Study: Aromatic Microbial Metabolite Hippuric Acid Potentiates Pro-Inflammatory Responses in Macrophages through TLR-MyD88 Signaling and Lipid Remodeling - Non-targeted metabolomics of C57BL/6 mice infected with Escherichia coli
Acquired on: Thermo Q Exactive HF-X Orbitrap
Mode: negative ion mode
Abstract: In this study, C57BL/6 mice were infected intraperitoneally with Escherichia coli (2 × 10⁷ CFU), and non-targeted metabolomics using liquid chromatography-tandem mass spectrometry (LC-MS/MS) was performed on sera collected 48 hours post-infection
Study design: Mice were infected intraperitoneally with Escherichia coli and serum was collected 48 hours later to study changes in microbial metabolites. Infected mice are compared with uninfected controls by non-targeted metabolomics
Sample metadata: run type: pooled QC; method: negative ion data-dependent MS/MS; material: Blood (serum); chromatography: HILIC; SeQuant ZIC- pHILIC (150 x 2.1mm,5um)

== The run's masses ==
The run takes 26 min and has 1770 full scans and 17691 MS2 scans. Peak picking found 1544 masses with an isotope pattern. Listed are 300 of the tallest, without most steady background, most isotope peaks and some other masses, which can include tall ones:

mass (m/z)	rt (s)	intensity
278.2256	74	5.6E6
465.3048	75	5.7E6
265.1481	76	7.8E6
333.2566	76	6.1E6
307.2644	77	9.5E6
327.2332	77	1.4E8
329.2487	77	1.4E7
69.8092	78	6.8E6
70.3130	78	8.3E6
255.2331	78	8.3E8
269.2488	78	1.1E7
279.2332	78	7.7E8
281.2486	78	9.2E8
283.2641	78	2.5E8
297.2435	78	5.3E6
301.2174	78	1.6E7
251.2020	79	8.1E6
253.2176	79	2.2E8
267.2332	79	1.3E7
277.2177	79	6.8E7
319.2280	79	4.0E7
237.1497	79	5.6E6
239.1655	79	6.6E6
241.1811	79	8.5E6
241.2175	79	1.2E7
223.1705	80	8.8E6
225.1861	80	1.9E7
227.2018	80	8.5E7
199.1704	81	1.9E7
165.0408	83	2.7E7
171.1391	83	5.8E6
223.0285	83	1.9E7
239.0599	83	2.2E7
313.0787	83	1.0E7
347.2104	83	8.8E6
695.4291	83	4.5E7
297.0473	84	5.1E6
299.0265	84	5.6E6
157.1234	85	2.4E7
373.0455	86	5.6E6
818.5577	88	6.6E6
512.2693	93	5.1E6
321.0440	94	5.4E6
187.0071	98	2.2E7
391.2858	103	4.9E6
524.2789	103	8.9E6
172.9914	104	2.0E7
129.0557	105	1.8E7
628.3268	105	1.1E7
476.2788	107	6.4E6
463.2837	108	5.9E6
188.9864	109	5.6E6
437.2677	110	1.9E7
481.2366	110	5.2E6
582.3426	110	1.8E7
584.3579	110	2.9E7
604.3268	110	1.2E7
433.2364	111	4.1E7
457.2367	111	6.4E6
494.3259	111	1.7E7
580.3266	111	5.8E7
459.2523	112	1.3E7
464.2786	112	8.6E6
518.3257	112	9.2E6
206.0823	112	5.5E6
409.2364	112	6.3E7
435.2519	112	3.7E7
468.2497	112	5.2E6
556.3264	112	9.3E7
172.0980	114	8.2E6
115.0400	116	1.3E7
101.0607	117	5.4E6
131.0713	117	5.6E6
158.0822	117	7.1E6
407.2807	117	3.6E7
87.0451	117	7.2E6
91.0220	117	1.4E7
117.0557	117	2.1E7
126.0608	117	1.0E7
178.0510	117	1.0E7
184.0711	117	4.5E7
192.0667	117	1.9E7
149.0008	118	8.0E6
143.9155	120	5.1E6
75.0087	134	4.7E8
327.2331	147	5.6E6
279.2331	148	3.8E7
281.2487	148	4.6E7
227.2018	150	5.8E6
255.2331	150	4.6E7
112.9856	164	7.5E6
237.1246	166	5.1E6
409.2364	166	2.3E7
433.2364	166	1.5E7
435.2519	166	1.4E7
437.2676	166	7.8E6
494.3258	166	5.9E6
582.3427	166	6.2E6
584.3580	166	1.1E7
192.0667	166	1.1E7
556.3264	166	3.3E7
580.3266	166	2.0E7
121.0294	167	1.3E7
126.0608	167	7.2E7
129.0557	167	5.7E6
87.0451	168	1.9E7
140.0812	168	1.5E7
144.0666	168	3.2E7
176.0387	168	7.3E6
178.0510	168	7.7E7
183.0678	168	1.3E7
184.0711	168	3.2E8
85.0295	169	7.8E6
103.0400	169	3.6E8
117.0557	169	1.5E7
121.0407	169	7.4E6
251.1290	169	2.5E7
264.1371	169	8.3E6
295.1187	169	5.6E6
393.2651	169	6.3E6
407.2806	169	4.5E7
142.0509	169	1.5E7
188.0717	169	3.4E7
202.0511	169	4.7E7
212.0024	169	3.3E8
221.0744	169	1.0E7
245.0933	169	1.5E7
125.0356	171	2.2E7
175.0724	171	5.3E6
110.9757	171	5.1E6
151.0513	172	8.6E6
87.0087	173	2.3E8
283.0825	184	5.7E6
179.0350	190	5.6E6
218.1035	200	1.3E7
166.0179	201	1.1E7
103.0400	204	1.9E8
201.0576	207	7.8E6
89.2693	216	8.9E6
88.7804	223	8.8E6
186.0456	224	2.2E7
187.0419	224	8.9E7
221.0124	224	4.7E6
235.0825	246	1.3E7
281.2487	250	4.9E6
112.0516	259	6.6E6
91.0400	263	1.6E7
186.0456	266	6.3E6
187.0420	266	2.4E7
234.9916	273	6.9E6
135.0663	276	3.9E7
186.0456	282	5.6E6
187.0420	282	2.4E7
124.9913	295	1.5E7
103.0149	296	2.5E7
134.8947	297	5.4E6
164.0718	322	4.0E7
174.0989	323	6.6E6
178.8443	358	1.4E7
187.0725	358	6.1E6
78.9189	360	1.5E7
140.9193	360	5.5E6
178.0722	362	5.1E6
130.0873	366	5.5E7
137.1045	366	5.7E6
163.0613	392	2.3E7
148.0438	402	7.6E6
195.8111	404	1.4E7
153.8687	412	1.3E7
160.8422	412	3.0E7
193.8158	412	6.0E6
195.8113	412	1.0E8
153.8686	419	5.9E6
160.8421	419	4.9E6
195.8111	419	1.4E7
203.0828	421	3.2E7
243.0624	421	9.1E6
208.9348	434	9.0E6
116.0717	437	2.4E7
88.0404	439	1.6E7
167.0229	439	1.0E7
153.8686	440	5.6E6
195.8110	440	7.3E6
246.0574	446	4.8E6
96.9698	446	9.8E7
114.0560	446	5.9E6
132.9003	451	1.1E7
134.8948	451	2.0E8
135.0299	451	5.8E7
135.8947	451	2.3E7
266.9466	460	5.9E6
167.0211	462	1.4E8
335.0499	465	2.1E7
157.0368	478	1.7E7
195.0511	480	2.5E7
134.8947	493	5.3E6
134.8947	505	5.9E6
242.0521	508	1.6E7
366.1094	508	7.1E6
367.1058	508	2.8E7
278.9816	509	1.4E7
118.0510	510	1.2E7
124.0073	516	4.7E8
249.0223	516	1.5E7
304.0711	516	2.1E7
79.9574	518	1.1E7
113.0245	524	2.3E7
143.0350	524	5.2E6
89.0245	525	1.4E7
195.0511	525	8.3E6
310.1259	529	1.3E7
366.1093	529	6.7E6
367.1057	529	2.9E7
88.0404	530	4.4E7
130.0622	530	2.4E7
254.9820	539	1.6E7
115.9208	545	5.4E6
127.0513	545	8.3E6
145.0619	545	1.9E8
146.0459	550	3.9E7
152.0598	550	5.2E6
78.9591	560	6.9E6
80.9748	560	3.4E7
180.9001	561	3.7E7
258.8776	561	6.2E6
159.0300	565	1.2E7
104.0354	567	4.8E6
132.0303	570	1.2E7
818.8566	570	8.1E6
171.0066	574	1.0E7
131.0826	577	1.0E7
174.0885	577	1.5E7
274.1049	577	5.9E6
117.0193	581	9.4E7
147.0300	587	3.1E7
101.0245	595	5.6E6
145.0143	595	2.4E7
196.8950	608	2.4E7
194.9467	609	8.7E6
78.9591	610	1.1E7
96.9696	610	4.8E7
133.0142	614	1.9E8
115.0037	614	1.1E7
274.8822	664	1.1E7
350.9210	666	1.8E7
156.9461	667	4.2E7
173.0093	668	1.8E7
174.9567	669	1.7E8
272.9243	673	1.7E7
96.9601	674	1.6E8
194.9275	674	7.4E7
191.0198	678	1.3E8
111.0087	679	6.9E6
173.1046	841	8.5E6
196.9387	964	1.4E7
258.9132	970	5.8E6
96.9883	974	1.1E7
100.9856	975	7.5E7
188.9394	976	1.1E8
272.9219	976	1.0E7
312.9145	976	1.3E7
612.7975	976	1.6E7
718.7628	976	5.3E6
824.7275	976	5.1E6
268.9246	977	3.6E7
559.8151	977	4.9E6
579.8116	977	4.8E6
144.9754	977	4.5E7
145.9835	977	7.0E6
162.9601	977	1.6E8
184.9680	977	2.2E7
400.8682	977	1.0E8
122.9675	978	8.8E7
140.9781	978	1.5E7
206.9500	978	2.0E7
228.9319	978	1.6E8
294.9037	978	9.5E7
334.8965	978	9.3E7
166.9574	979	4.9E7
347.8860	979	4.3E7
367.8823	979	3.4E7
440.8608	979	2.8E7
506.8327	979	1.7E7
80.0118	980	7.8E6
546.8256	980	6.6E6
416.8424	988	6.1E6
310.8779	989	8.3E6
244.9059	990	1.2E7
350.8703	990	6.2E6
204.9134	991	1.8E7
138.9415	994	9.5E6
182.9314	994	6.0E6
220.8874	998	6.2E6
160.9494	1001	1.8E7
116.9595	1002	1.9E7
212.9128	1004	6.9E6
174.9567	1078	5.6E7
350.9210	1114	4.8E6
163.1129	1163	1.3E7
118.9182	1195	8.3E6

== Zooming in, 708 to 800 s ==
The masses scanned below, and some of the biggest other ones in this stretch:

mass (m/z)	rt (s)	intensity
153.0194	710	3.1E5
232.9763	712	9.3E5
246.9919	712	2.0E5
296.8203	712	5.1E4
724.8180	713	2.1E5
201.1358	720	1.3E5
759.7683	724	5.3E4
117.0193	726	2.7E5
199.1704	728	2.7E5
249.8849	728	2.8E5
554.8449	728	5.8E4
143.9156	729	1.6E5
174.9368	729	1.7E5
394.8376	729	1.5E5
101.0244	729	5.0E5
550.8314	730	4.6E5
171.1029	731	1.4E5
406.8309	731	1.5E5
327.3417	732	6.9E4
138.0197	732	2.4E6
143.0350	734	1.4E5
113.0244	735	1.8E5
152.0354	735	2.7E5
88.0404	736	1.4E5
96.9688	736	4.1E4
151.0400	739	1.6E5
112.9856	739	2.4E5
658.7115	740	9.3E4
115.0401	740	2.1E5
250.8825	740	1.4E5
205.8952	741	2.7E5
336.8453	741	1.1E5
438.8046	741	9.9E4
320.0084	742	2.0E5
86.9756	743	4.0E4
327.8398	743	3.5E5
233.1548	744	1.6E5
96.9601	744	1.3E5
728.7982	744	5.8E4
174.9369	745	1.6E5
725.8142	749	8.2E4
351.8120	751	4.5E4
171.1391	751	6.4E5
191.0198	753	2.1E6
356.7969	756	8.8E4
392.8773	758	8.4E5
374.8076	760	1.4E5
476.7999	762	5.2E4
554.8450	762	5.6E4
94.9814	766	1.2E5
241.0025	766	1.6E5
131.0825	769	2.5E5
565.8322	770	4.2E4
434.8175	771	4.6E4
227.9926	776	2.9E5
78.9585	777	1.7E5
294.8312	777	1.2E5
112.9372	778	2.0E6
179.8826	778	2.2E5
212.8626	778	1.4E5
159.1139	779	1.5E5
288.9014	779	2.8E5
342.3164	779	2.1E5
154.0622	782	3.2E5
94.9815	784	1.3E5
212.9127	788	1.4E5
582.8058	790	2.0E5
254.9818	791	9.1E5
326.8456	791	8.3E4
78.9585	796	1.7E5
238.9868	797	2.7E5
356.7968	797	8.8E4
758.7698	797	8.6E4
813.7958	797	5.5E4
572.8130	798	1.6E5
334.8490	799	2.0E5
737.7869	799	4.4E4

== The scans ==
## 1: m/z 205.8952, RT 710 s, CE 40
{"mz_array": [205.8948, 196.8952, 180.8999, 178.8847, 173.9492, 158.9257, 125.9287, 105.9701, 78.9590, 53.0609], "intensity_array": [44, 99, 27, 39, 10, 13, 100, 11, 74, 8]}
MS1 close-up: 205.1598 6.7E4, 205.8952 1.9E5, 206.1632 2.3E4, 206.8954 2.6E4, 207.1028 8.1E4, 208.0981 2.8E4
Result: Reads as inorganic or metal-containing ion. Estimated probability 0.80.

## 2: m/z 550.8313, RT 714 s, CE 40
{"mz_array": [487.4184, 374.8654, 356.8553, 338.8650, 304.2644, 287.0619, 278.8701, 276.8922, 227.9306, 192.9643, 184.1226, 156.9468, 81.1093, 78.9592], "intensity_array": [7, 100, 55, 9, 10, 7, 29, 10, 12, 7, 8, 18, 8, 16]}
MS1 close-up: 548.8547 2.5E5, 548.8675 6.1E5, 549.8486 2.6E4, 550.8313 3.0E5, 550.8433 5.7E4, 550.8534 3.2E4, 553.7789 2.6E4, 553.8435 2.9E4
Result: Reads as inorganic or metal-containing ion. Estimated probability 0.80.

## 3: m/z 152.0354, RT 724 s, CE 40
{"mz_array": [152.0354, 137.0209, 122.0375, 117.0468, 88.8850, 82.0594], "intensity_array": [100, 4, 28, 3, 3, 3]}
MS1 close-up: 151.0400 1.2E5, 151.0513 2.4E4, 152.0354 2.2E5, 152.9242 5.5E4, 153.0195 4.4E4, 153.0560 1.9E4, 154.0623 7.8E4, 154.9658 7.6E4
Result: Ion C7H6NO3-, likely [M-H]- of C7H7NO3; structure open.

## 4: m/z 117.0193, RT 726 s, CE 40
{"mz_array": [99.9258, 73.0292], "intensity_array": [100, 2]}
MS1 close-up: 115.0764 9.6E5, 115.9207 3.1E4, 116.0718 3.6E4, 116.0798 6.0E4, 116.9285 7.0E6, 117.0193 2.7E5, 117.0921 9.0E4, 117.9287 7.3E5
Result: Ion formula probably C4H5O4-. The spectrum may be mixed.

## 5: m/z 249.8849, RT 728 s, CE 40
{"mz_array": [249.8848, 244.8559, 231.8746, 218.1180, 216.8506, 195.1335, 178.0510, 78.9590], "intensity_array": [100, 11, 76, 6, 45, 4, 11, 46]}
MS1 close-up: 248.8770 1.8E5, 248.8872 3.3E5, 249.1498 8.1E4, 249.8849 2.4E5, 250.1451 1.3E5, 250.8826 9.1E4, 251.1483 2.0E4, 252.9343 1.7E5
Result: Reads as inorganic or metal-containing ion. Estimated probability 0.80.

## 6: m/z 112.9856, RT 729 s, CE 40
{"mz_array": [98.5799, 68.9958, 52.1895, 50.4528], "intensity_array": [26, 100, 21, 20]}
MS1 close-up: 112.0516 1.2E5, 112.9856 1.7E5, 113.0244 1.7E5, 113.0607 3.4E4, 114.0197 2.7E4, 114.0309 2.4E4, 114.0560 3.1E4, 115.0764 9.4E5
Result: Likely Trifluoroacetic acid, O=C(O)C(F)(F)F (C2HF3O2, [M-H]-). A better scan would help confirm this. Estimated probability 0.72. The spectrum may be mixed.
Fragment ions:
- 68.9958 CF3- (CO2 lost)
Possible structures for C2HF3O2 [M-H]- (probability):
- Trifluoroacetic acid, O=C(O)C(F)(F)F: 72%
- not listed: 28%

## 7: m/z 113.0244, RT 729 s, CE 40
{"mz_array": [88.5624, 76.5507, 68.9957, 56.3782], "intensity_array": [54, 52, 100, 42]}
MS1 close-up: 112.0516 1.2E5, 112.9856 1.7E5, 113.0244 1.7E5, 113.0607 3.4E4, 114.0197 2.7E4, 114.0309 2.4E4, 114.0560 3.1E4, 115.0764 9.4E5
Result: The ion is C5H5O3-. A better scan would help confirm this. Some main peaks are unassigned, so the spectrum may be mixed. The spectrum may be mixed.

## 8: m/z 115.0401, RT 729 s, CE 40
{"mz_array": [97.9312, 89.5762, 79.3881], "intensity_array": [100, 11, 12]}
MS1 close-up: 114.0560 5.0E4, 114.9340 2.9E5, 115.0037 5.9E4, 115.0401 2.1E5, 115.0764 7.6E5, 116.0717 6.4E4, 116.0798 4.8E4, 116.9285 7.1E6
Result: The ion is C5H7O3-. A better scan would help confirm this. The spectrum may be mixed.

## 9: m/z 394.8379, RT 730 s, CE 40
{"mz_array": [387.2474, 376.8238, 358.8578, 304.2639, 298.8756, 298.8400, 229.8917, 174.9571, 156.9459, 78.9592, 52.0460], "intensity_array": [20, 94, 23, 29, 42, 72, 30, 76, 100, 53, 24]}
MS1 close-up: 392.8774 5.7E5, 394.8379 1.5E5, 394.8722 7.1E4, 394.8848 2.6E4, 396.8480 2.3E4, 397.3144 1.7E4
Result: Reads as inorganic or metal-containing ion. Estimated probability 0.65.

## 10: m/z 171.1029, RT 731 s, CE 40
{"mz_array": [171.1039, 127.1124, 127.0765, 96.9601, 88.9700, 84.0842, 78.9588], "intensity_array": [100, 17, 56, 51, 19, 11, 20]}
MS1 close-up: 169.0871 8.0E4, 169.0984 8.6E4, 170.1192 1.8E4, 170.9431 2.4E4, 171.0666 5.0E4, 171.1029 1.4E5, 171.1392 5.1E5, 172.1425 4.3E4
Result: Ion formula probably C9H15O3-. A better scan would help confirm this. The spectrum may be mixed.

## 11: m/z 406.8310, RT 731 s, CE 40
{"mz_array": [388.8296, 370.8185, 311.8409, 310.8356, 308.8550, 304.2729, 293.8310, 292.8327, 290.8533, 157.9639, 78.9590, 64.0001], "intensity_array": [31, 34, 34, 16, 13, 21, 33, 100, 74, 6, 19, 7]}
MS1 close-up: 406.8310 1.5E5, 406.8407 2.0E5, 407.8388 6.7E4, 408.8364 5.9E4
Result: Reads as inorganic or metal-containing ion. Estimated probability 0.80. The spectrum may be mixed.

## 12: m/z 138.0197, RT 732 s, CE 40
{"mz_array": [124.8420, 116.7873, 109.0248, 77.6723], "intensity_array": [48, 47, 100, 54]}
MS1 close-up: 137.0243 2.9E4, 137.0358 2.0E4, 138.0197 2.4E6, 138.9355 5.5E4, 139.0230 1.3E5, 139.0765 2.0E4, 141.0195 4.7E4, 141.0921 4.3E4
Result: Ion formula probably C6H4NO3-. A better scan would help confirm this. Some main peaks are unassigned, so the spectrum may be mixed.

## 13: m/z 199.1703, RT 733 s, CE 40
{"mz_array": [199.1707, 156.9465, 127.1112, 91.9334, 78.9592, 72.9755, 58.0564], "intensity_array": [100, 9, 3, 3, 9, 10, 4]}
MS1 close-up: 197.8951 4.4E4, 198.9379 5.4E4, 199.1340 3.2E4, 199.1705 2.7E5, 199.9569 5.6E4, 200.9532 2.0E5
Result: The ion is C12H23O2-.

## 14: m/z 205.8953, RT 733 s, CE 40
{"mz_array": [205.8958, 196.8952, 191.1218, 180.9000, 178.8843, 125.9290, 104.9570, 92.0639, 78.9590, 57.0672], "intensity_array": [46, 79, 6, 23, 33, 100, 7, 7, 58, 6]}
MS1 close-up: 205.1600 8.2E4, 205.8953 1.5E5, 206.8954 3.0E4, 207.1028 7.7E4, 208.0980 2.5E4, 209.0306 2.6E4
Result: Reads as inorganic or metal-containing ion. Estimated probability 0.80.

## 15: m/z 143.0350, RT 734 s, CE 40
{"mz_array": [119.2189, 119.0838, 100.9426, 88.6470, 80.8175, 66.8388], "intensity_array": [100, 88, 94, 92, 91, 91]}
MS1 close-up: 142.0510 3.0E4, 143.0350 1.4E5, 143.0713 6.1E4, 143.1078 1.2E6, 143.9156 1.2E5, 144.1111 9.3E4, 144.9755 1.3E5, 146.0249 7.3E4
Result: The ion is C6H7O4-. A better scan would help confirm this. The spectrum may be mixed.

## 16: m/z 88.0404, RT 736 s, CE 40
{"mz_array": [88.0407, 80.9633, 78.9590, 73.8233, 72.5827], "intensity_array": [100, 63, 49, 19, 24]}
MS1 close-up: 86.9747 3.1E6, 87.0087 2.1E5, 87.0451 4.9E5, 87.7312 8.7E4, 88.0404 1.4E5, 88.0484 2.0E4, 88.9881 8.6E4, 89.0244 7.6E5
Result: Ion C3H6NO2-, likely [M-H]- of C3H7NO2; structure open. Some main peaks are unassigned, so the spectrum may be mixed. The spectrum may be mixed.

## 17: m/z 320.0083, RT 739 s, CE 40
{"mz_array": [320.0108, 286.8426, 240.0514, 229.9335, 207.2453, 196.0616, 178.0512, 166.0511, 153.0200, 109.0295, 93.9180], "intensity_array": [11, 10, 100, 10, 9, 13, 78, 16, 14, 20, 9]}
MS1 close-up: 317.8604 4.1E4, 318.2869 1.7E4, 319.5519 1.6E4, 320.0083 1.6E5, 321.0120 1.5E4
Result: Ion C10H10NO9S-, likely [M-H]- of C10H11NO9S; structure open. Estimated probability 0.99.
Fragment ions:
- 109.0295 C6H5O2-
- 153.0200 C7H5O4-
- 166.0511 C8H8NO3-
- 178.0512 C9H8NO3-
- 196.0616 C9H10NO4-
- 240.0514 C10H10NO6- (SO3 lost)
- 320.0108 C10H10NO9S- (precursor)
Possible structures for C10H11NO9S [M-H]- (probability):
- O=C(NC(CO)C(=O)O)c1cccc(OS(=O)(=O)O)c1O (in silico): 8%
- O=C(NC(CO)C(=O)O)c1cccc(O)c1OS(=O)(=O)O (in silico): 4%
- not listed: 88%

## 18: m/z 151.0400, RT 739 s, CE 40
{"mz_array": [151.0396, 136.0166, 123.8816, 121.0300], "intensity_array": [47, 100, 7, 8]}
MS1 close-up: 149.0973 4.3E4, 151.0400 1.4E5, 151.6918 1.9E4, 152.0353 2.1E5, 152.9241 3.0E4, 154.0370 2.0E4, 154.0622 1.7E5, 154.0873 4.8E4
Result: Ion C8H7O3-, likely [M-H]- of C8H8O3; structure open. Estimated probability 0.97.
Fragment ions:
- 121.0300 C7H5O2- (CH2O lost)
- 136.0166 C7H4O3-•
- 151.0396 C8H7O3- (precursor)
Possible structures for C8H8O3 [M-H]- (probability):
- Methyl salicylate, COC(=O)c1ccccc1O: 11%
- Vanillin, COc1cc(C=O)ccc1O: 9%
- 2-hydroxy-4-methoxybenzaldehyde, COc1ccc(C=O)c(O)c1: 4%
- not listed: 76%

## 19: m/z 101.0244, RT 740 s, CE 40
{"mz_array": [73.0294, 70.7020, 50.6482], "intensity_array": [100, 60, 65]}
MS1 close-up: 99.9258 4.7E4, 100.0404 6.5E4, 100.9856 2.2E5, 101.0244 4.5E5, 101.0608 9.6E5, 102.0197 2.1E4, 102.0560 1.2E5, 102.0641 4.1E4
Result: The ion is C4H5O3-. A better scan would help confirm this. The spectrum may be mixed.

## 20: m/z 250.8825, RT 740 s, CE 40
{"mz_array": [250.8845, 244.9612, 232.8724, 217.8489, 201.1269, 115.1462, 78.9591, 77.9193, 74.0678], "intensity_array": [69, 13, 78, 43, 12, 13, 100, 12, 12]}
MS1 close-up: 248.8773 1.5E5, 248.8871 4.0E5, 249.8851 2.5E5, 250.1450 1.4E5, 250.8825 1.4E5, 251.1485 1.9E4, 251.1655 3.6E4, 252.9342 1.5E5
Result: Reads as inorganic or metal-containing ion. Estimated probability 0.80.

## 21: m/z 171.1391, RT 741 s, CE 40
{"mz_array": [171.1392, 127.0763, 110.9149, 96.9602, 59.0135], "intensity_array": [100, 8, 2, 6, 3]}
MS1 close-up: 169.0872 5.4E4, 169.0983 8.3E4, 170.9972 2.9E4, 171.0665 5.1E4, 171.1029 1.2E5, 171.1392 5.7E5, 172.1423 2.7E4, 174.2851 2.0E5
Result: Ion C10H19O2-, likely [M-H]- of C10H20O2; structure open. Estimated probability 0.95.
Fragment ions:
- 59.0135 C2H3O2-
- 127.0763 C7H11O2- (C3H8 lost)
- 171.1392 C10H19O2- (precursor)

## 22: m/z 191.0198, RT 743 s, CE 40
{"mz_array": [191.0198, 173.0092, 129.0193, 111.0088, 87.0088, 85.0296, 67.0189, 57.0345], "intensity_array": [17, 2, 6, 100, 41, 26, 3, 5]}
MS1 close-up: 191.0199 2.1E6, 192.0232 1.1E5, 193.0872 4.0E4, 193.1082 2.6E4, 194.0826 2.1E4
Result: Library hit: Citric acid; C6H8O7; [M-H]-; O=C(O)CC(O)(CC(=O)O)C(=O)O.
Fragment ions:
- 57.0345 C3H5O-
- 67.0189 C4H3O-
- 85.0296 C4H5O2-
- 87.0088 C3H3O3-
- 111.0088 C5H3O3- (CH4O4 lost)
- 129.0193 C5H5O4- (CH2O3 lost)
- 173.0092 C6H5O6- (H2O lost)
- 191.0198 C6H7O7- (precursor)

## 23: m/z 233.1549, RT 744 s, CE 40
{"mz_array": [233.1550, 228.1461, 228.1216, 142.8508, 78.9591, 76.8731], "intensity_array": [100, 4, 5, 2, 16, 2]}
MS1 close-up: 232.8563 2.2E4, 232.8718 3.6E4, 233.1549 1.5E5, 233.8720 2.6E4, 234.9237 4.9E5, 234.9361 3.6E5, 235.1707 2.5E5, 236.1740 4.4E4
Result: Ion formula probably C15H21O2-.

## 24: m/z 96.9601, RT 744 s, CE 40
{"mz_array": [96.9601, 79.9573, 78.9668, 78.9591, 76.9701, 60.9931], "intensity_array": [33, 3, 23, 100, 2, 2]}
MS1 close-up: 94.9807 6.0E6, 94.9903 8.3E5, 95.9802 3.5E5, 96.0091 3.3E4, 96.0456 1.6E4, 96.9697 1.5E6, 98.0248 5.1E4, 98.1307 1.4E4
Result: Reads as inorganic or metal-containing ion. Estimated probability 0.80. The spectrum may be mixed.

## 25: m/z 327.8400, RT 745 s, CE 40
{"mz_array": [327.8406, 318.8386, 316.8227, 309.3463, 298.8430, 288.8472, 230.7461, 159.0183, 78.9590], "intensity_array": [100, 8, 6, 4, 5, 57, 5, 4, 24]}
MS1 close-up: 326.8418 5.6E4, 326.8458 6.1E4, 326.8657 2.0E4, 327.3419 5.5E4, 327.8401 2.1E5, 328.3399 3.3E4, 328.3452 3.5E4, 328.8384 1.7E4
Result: Reads as inorganic or metal-containing ion. Estimated probability 0.80.

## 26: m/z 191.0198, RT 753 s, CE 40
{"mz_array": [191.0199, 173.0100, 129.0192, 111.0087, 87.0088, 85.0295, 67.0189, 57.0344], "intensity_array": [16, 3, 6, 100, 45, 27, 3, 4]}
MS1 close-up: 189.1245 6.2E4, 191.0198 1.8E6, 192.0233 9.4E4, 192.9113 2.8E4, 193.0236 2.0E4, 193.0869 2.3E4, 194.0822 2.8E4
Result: Citric acid, C6H8O7, [M-H]-, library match (level 2). SMILES O=C(O)CC(O)(CC(=O)O)C(=O)O.
Fragment ions:
- 57.0344 C3H5O-
- 85.0295 C4H5O2-
- 87.0088 C3H3O3-
- 111.0087 C5H3O3- (CH4O4 lost)
- 129.0192 C5H5O4- (CH2O3 lost)
- 173.0100 C6H5O6- (H2O lost)
- 191.0199 C6H7O7- (precursor)

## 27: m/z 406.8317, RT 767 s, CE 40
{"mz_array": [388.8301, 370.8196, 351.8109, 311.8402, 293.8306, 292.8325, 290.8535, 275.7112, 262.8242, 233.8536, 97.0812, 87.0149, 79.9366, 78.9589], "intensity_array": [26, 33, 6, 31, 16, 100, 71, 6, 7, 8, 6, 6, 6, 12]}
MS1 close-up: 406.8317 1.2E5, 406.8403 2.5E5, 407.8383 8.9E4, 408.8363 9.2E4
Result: Reads as inorganic or metal-containing ion. Estimated probability 0.80. The spectrum may be mixed.

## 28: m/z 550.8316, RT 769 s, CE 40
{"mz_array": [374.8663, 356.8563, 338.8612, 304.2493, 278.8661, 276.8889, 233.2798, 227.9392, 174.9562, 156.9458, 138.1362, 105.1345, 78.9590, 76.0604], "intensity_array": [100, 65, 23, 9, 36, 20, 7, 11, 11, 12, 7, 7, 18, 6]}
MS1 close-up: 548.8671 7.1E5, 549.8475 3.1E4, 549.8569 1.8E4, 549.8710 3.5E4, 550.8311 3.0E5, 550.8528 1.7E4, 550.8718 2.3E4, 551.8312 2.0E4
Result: Reads as inorganic or metal-containing ion. Estimated probability 0.80.

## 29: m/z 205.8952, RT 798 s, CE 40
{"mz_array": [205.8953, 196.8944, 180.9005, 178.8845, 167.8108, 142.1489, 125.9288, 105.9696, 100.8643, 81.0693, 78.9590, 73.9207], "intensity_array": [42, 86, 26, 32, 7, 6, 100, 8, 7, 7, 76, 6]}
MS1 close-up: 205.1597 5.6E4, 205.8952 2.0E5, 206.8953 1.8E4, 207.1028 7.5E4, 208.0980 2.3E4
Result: Reads as inorganic or metal-containing ion. Estimated probability 0.80.

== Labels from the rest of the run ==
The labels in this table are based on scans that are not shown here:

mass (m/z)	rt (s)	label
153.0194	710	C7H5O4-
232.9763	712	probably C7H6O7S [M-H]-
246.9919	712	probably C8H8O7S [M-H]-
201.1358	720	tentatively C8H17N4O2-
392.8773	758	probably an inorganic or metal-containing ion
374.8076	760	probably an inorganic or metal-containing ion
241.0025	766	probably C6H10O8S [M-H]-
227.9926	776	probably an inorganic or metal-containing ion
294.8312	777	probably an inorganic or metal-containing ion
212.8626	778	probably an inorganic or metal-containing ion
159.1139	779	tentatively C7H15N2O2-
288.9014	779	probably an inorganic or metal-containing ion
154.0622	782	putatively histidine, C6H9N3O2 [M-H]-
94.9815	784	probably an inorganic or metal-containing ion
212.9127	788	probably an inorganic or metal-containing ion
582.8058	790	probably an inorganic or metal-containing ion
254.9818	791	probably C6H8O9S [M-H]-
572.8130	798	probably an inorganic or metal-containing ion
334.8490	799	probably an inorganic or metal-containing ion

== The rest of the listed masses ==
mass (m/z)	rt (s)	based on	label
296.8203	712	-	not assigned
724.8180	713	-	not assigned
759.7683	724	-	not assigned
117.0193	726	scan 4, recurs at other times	tentatively C4H5O4- (the spectrum may be mixed) (perhaps background, or a peak's tail)
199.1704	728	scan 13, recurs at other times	probably C12H23O2- (perhaps background, or a peak's tail)
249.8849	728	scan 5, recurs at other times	probably an inorganic or metal-containing ion (perhaps background, or a peak's tail)
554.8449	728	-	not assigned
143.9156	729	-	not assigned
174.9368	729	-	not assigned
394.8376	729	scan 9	probably an inorganic or metal-containing ion
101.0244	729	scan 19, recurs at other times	probably C4H5O3- (the spectrum may be mixed) (perhaps background, or a peak's tail)
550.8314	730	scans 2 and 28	probably an inorganic or metal-containing ion
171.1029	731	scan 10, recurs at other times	tentatively C9H15O3- (the spectrum may be mixed) (perhaps background, or a peak's tail)
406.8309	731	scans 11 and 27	probably an inorganic or metal-containing ion
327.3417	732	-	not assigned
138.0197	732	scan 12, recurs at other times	tentatively C6H4NO3- (the spectrum may be mixed) (perhaps background, or a peak's tail)
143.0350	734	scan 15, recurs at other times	probably C6H7O4- (the spectrum may be mixed) (perhaps background, or a peak's tail)
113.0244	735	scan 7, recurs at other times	probably C5H5O3- (the spectrum may be mixed) (perhaps background, or a peak's tail)
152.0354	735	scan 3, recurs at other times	probably C7H7NO3 [M-H]- (perhaps background, or a peak's tail)
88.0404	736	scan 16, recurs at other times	probably C3H7NO2 [M-H]- (the spectrum may be mixed) (perhaps background, or a peak's tail)
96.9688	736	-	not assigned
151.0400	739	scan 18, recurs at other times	probably C8H8O3 [M-H]- (perhaps background, or a peak's tail)
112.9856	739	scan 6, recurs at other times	likely Trifluoroacetic acid, C2HF3O2 [M-H]- (the spectrum may be mixed), usually a lab contaminant (perhaps background, or a peak's tail)
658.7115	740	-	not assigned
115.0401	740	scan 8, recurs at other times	probably C5H7O3- (the spectrum may be mixed) (perhaps background, or a peak's tail)
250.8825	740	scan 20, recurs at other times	probably an inorganic or metal-containing ion (perhaps background, or a peak's tail)
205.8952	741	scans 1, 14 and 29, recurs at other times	probably an inorganic or metal-containing ion (perhaps background, or a peak's tail)
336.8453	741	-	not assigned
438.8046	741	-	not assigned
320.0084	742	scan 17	probably C10H11NO9S [M-H]-
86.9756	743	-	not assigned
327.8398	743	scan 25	probably an inorganic or metal-containing ion
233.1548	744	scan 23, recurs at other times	tentatively C15H21O2- (perhaps background, or a peak's tail)
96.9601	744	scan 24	probably an inorganic or metal-containing ion
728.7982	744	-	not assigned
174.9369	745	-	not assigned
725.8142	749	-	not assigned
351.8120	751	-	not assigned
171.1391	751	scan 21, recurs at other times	probably C10H20O2 [M-H]- (perhaps background, or a peak's tail)
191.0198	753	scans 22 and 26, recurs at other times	putatively Citric acid, C6H8O7 [M-H]- (perhaps background, or a peak's tail)
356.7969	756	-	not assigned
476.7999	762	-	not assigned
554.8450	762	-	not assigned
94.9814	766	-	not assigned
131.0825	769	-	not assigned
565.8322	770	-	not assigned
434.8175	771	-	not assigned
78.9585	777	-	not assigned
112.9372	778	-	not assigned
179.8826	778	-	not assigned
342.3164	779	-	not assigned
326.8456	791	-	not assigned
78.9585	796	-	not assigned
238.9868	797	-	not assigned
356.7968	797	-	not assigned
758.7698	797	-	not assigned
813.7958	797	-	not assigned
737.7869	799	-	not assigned